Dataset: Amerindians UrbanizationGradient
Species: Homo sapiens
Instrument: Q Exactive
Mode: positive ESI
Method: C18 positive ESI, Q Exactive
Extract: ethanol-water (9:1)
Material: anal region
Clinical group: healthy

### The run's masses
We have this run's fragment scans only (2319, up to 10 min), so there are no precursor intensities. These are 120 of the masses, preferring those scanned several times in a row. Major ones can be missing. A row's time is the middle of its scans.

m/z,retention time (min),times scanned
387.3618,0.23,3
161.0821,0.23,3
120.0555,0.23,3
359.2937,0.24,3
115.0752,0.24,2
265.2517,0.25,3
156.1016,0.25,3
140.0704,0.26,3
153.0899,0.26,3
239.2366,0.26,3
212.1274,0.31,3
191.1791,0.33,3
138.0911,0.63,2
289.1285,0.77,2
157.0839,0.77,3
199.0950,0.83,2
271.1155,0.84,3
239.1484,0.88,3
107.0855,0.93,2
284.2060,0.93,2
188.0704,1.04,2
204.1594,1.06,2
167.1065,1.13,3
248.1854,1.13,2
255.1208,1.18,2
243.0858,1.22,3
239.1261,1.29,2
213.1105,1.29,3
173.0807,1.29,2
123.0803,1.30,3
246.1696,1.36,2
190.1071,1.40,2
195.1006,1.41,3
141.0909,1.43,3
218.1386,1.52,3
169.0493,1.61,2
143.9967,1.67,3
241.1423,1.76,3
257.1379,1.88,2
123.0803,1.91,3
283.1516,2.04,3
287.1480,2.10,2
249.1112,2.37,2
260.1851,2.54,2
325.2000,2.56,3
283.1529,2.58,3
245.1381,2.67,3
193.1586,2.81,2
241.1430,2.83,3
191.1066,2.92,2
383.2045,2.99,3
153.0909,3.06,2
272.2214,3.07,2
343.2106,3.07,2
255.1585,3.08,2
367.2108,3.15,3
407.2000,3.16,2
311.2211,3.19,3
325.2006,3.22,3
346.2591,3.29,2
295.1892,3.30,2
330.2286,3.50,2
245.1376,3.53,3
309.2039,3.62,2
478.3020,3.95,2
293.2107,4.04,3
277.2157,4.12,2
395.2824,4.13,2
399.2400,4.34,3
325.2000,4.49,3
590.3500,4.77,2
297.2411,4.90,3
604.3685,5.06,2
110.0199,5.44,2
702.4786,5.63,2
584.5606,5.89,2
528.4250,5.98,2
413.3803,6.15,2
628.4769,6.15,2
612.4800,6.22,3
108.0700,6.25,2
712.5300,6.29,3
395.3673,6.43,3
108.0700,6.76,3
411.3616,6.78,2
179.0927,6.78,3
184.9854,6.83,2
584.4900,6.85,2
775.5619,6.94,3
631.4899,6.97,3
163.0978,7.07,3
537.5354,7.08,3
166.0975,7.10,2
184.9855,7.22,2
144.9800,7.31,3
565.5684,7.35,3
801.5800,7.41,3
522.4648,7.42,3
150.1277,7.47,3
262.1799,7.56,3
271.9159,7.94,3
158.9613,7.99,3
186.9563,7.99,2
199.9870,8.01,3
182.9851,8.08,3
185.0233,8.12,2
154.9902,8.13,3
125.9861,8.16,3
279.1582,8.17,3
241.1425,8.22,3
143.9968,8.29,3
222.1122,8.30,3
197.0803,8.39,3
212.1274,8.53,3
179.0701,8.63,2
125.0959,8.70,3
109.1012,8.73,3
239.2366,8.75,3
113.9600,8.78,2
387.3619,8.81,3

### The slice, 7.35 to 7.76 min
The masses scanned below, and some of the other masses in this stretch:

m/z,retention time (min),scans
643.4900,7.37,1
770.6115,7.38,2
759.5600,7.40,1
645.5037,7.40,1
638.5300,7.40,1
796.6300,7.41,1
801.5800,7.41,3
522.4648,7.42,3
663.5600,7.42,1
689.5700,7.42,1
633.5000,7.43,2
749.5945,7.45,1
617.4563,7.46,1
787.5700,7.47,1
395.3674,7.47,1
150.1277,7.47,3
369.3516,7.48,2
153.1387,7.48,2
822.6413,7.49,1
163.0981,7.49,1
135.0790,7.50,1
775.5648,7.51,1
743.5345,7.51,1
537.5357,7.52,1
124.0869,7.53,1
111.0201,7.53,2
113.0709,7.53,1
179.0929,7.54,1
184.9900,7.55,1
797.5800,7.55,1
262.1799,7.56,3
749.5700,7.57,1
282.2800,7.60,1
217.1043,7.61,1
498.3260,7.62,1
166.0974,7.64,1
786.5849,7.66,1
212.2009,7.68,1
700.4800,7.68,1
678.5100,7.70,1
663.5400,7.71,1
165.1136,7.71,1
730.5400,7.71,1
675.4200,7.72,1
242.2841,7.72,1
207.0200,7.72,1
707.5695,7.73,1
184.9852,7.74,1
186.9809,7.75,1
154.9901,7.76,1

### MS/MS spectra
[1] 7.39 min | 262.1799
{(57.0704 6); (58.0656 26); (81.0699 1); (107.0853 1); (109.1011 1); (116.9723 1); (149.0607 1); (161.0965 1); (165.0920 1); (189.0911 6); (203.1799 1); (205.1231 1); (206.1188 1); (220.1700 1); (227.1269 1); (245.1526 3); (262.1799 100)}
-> Composition C16H24NO2+; not identified further.
Annotated peaks:
m/z 57.0704 C4H9+
m/z 58.0656 C3H8N+
m/z 81.0699 C6H9+
m/z 161.0965 C11H13O+
m/z 189.0911 C12H13O2+ (C4H11N lost)
m/z 245.1526 C16H21O2+ (NH3 lost)
m/z 262.1799 precursor

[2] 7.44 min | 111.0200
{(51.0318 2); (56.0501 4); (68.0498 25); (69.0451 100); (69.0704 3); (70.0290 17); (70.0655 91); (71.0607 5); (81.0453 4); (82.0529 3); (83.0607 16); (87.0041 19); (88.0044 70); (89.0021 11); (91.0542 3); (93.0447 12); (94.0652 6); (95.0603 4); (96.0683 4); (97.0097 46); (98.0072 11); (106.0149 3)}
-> No formula scored well. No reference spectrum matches.

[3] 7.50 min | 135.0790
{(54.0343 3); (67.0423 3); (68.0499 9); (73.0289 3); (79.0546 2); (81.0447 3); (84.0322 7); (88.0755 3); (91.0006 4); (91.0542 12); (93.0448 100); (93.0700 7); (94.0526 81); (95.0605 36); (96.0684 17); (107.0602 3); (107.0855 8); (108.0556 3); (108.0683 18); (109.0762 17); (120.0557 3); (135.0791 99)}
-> Losses from the precursor: HCN to 108.0683. By mass alone: 107.0855 C8H11+, 95.0605 C5H7N2+, 93.0700 C7H9+, 93.0448 C5H5N2+, 91.0542 C7H7+, 68.0499 C4H6N+. No formula scored well. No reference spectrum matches.

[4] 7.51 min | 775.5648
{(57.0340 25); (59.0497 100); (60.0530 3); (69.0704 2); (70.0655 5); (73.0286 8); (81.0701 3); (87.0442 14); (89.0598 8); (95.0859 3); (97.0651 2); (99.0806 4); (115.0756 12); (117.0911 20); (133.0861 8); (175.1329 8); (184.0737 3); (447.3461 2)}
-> By mass alone: 115.0756 C6H11O2+, 89.0598 C4H9O2+, 87.0442 C4H7O2+, 73.0286 C3H5O2+, 59.0497 C3H7O+, 57.0340 C3H5O+. No formula scored well. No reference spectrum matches.

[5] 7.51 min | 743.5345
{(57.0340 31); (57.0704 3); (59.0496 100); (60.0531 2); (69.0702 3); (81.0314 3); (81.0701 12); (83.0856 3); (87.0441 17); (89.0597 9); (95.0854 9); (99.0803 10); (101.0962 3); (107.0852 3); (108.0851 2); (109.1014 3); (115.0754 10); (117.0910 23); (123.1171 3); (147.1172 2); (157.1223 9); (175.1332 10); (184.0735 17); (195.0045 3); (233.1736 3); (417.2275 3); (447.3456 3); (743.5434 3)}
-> By mass alone: 95.0854 C7H11+, 89.0597 C4H9O2+, 87.0441 C4H7O2+, 81.0701 C6H9+, 59.0496 C3H7O+, 57.0340 C3H5O+. Formula candidates: C45H76O6P+ 0.17. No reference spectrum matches.

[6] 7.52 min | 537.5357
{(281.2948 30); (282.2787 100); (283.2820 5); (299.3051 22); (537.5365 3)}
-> [M+H]+ of C34H68N2O2; probably N-[2-(hexadecanoylamino)ethyl]hexadecanamide, CCCCCCCCCCCCCCCC(=O)NCCNC(=O)CCCCCCCCCCCCCCC or a near isomer.
Annotated peaks:
m/z 281.2948 C18H37N2+
m/z 282.2787 C18H36NO+
m/z 299.3051 C18H39N2O+
m/z 537.5365 precursor

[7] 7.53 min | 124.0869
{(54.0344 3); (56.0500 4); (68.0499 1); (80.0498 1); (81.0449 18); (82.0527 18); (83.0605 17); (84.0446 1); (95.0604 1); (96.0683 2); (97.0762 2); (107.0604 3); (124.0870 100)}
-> Composition C6H10N3+; not identified further.
Annotated peaks:
m/z 54.0344 C3H4N+ (C3H6N2 lost)
m/z 56.0500 C3H6N+ (C3H4N2 lost)
m/z 68.0499 C4H6N+ (C2H4N2 lost)
m/z 81.0449 C4H5N2+ (C2H5N lost)
m/z 83.0605 C4H7N2+ (C2H3N lost)
m/z 95.0604 C5H7N2+ (CH3N lost)
m/z 97.0762 C5H9N2+ (HCN lost)
m/z 107.0604 C6H7N2+ (NH3 lost)
m/z 124.0870 precursor

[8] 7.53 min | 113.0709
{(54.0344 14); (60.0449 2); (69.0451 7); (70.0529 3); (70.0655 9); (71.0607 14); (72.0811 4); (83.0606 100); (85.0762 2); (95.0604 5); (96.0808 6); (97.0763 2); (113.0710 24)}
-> Likely formula C5H8N2O ([M+H]+, ion C5H9N2O+).
Annotated peaks:
m/z 54.0344 C3H4N+ (C2H5NO lost)
m/z 69.0451 C3H5N2+ (C2H4O lost)
m/z 70.0655 C4H8N+ (HNCO lost)
m/z 71.0607 C3H7N2+ (C2H2O lost)
m/z 83.0606 C4H7N2+ (CH2O lost)
m/z 95.0604 C5H7N2+ (H2O lost)
m/z 113.0710 precursor

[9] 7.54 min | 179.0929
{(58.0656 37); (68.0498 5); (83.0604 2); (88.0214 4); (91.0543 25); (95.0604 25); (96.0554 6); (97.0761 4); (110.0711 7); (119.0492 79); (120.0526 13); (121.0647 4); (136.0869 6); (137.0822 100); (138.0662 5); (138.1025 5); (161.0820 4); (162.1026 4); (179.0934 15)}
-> Composition C8H11N4O+; not identified further.
Annotated peaks:
m/z 58.0656 C3H8N+
m/z 68.0498 C4H6N+
m/z 95.0604 C5H7N2+ (C3H4N2O lost)
m/z 96.0554 C4H6N3+ (C4H5NO lost)
m/z 110.0711 C5H8N3+ (C3H3NO lost)
m/z 136.0869 C7H10N3+ (HNCO lost)
m/z 137.0822 C6H9N4+ (C2H2O lost)
m/z 138.0662 C6H8N3O+ (C2H3N lost)
m/z 179.0934 precursor

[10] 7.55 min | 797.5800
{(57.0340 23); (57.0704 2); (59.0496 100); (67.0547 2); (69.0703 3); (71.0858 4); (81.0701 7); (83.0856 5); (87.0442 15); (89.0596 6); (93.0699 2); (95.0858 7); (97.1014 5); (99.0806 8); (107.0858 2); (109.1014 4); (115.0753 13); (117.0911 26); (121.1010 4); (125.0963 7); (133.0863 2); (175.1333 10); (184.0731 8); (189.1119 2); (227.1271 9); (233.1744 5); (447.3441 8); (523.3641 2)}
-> Best ion formula, uncertain: C42H83N2NaO8P+. Another ion of the same compound would help confirm this.
Annotated peaks:
m/z 57.0340 C3H5O+
m/z 59.0496 C3H7O+
m/z 71.0858 C5H11+
m/z 81.0701 C6H9+
m/z 83.0856 C6H11+
m/z 87.0442 C4H7O2+
m/z 95.0858 C7H11+
m/z 97.1014 C7H13+
m/z 99.0806 C6H11O+
m/z 109.1014 C8H13+
m/z 115.0753 C6H11O2+
m/z 117.0911 C6H13O2+
m/z 175.1333 C9H19O3+
m/z 233.1744 C12H25O4+

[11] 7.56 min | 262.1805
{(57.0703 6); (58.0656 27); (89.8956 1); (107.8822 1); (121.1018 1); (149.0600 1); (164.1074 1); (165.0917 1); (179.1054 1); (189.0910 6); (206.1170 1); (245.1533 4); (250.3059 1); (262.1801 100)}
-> Composition C16H24NO2+; not identified further.
Annotated peaks:
m/z 57.0703 C4H9+
m/z 58.0656 C3H8N+
m/z 149.0600 C9H9O2+
m/z 189.0910 C12H13O2+ (C4H11N lost)
m/z 245.1533 C16H21O2+ (NH3 lost)
m/z 262.1801 precursor

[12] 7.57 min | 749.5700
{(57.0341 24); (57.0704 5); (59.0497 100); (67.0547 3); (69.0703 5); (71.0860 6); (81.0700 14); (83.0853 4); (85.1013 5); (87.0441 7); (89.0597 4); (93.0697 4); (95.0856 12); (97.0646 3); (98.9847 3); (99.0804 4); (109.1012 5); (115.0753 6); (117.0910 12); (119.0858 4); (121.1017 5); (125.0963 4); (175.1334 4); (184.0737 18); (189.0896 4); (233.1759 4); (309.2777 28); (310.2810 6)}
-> By mass alone: 95.0856 C7H11+, 87.0441 C4H7O2+, 81.0700 C6H9+, 71.0860 C5H11+, 69.0703 C5H9+, 59.0497 C3H7O+, 57.0341 C3H5O+. Formula candidates: C48H77O6+ 0.19. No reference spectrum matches.

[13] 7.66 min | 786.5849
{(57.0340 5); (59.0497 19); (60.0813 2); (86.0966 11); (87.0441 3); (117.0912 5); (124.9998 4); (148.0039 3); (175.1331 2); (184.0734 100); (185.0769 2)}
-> By mass alone: 86.0966 C5H12N+, 59.0497 C3H7O+, 57.0340 C3H5O+. No formula scored well. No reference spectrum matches.

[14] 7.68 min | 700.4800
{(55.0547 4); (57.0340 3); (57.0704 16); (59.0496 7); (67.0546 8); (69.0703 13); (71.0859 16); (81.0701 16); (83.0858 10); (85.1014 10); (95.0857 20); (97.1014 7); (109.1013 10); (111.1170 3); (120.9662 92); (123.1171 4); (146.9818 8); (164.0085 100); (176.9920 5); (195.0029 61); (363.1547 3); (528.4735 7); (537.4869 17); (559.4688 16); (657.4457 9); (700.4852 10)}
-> By mass alone: 109.1013 C8H13+, 97.1014 C7H13+, 95.0857 C7H11+, 85.1014 C6H13+, 83.0858 C6H11+, 81.0701 C6H9+, 71.0859 C5H11+, 69.0703 C5H9+, 67.0546 C5H7+, 59.0496 C3H7O+, 57.0704 C4H9+. No formula scored well. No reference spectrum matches.

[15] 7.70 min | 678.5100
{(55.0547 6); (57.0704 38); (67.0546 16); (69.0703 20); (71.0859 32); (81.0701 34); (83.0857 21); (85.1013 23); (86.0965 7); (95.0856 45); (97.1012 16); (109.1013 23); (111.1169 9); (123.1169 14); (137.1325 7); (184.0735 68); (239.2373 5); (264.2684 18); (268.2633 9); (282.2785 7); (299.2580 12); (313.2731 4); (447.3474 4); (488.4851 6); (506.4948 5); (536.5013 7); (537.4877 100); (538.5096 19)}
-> Composition C36H73NO8P+; not identified further.
Annotated peaks:
m/z 55.0547 C4H7+
m/z 57.0704 C4H9+
m/z 67.0546 C5H7+
m/z 69.0703 C5H9+
m/z 71.0859 C5H11+
m/z 81.0701 C6H9+
m/z 83.0857 C6H11+
m/z 85.1013 C6H13+
m/z 86.0965 C5H12N+
m/z 95.0856 C7H11+
m/z 97.1012 C7H13+
m/z 109.1013 C8H13+
m/z 111.1169 C8H15+
m/z 123.1169 C9H15+
m/z 137.1325 C10H17+
m/z 184.0735 C5H15NO4P+
m/z 239.2373 C16H31O+
m/z 264.2684 C18H34N+
m/z 268.2633 C17H34NO+
m/z 282.2785 C18H36NO+
m/z 299.2580 C18H35O3+
m/z 488.4851 C33H62NO+
m/z 506.4948 C33H64NO2+
m/z 536.5013 C34H66NO3+
m/z 537.4877 C34H65O4+

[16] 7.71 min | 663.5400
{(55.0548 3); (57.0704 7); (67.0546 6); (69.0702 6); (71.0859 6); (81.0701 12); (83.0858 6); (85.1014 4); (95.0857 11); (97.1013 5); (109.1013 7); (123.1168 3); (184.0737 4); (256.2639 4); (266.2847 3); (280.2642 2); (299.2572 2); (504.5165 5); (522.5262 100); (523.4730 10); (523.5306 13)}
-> Lipid PE-Cer 34:0;O2 (C36H75N2O6P, [M+H]+); chains and positions are not fixed.
Annotated peaks:
m/z 57.0704 C4H9+
m/z 67.0546 C5H7+
m/z 69.0702 C5H9+
m/z 71.0859 C5H11+
m/z 81.0701 C6H9+
m/z 83.0858 C6H11+
m/z 95.0857 C7H11+
m/z 97.1013 C7H13+
m/z 109.1013 C8H13+
m/z 504.5165 C34H66NO+
m/z 522.5262 C34H68NO2+

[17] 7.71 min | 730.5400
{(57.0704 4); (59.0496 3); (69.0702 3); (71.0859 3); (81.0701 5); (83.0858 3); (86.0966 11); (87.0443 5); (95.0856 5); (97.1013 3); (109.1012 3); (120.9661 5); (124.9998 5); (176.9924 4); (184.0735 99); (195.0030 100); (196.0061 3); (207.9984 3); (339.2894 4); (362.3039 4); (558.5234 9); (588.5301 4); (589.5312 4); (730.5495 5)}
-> Fragments are those of a phosphatidylcholine. Mass fits PC 32:2, C40H76NO8P, as [M+H]+.
Annotated peaks:
m/z 57.0704 C4H9+
m/z 81.0701 C6H9+
m/z 86.0966 C5H12N+
m/z 87.0443 C4H7O2+
m/z 95.0856 C7H11+
m/z 124.9998 C2H6O4P+
m/z 184.0735 C5H15NO4P+
m/z 362.3039 C23H40NO2+
m/z 558.5234 C37H68NO2+

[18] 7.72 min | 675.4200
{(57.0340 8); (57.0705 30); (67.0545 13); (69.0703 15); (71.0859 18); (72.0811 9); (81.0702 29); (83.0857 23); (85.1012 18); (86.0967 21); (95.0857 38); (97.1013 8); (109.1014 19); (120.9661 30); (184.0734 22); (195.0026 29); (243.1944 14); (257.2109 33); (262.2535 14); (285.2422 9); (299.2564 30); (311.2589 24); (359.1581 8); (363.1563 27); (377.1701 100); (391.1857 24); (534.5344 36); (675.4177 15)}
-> By mass alone: 109.1014 C8H13+, 97.1013 C7H13+, 95.0857 C7H11+, 86.0967 C5H12N+, 85.1012 C6H13+, 83.0857 C6H11+, 81.0702 C6H9+, 72.0811 C4H10N+, 71.0859 C5H11+, 69.0703 C5H9+, 67.0545 C5H7+, 57.0705 C4H9+, 57.0340 C3H5O+. No formula scored well. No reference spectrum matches.

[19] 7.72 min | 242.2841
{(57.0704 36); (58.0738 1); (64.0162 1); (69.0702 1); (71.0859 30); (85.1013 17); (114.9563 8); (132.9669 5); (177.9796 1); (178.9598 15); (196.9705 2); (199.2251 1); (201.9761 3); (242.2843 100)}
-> Composition C16H36N+; not identified further. Likely class: Organonitrogen compounds.
Annotated peaks:
m/z 57.0704 C4H9+
m/z 71.0859 C5H11+
m/z 85.1013 C6H13+
m/z 242.2843 precursor

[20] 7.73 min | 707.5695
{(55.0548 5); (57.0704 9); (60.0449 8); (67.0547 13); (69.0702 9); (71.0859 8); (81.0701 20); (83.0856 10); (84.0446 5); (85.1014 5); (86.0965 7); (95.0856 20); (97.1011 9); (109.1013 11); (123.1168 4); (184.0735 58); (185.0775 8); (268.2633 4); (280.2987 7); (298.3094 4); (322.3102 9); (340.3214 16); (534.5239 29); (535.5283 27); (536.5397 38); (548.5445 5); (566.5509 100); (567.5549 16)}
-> Best ion formula, uncertain: C38H80N2O7P+.
Annotated peaks:
m/z 55.0548 C4H7+
m/z 57.0704 C4H9+
m/z 60.0449 C2H6NO+
m/z 67.0547 C5H7+
m/z 69.0702 C5H9+
m/z 71.0859 C5H11+
m/z 81.0701 C6H9+
m/z 83.0856 C6H11+
m/z 84.0446 C4H6NO+
m/z 85.1014 C6H13+
m/z 86.0965 C5H12N+
m/z 95.0856 C7H11+
m/z 97.1011 C7H13+
m/z 109.1013 C8H13+
m/z 184.0735 C5H15NO4P+
m/z 268.2633 C17H34NO+
m/z 280.2987 C19H38N+
m/z 298.3094 C19H40NO+
m/z 322.3102 C21H40NO+
m/z 340.3214 C21H42NO2+
m/z 534.5239 C35H68NO2+
m/z 536.5397 C35H70NO2+
m/z 566.5509 C36H72NO3+

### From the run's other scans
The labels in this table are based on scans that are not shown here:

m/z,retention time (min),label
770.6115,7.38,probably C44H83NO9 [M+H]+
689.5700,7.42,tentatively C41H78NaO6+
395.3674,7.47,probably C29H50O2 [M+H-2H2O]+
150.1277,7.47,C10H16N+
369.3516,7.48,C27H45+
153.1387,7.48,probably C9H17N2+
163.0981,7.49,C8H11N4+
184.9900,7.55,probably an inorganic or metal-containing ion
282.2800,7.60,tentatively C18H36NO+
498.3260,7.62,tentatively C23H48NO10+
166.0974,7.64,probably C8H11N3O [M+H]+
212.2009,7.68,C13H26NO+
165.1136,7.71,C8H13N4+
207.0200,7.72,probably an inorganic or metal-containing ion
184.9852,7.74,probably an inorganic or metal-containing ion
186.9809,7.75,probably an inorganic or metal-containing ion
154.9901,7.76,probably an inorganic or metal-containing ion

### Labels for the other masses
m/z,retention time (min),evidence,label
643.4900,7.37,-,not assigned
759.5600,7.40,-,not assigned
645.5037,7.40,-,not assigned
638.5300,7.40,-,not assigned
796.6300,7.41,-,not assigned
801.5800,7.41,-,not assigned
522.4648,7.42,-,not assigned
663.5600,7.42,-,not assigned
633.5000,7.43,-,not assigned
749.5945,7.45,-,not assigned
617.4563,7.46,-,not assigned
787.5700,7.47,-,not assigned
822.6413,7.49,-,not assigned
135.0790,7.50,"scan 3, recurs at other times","not assigned (perhaps background, or a peak's tail)"
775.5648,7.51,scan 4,not assigned
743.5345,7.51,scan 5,not assigned
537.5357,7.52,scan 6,"likely N-[2-(hexadecanoylamino)ethyl]hexadecanamide or an isomer, C34H68N2O2 [M+H]+, usually a lab contaminant"
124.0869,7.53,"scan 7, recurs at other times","C6H10N3+ (perhaps background, or a peak's tail)"
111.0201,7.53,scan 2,not assigned
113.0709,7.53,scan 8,probably C5H8N2O [M+H]+
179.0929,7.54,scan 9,C8H11N4O+
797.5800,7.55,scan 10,tentatively C42H83N2NaO8P+
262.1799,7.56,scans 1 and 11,C16H24NO2+
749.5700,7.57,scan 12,not assigned
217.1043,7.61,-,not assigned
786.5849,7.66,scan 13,not assigned
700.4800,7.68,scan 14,not assigned
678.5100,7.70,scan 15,C36H73NO8P+
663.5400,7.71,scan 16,"PE-Cer 34:0;O2, C36H75N2O6P [M+H]+"
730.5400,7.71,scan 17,"PC 32:2, C40H76NO8P [M+H]+"
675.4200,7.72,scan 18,not assigned
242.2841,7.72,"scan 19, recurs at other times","C16H36N+ (perhaps background, or a peak's tail)"
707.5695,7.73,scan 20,tentatively C38H80N2O7P+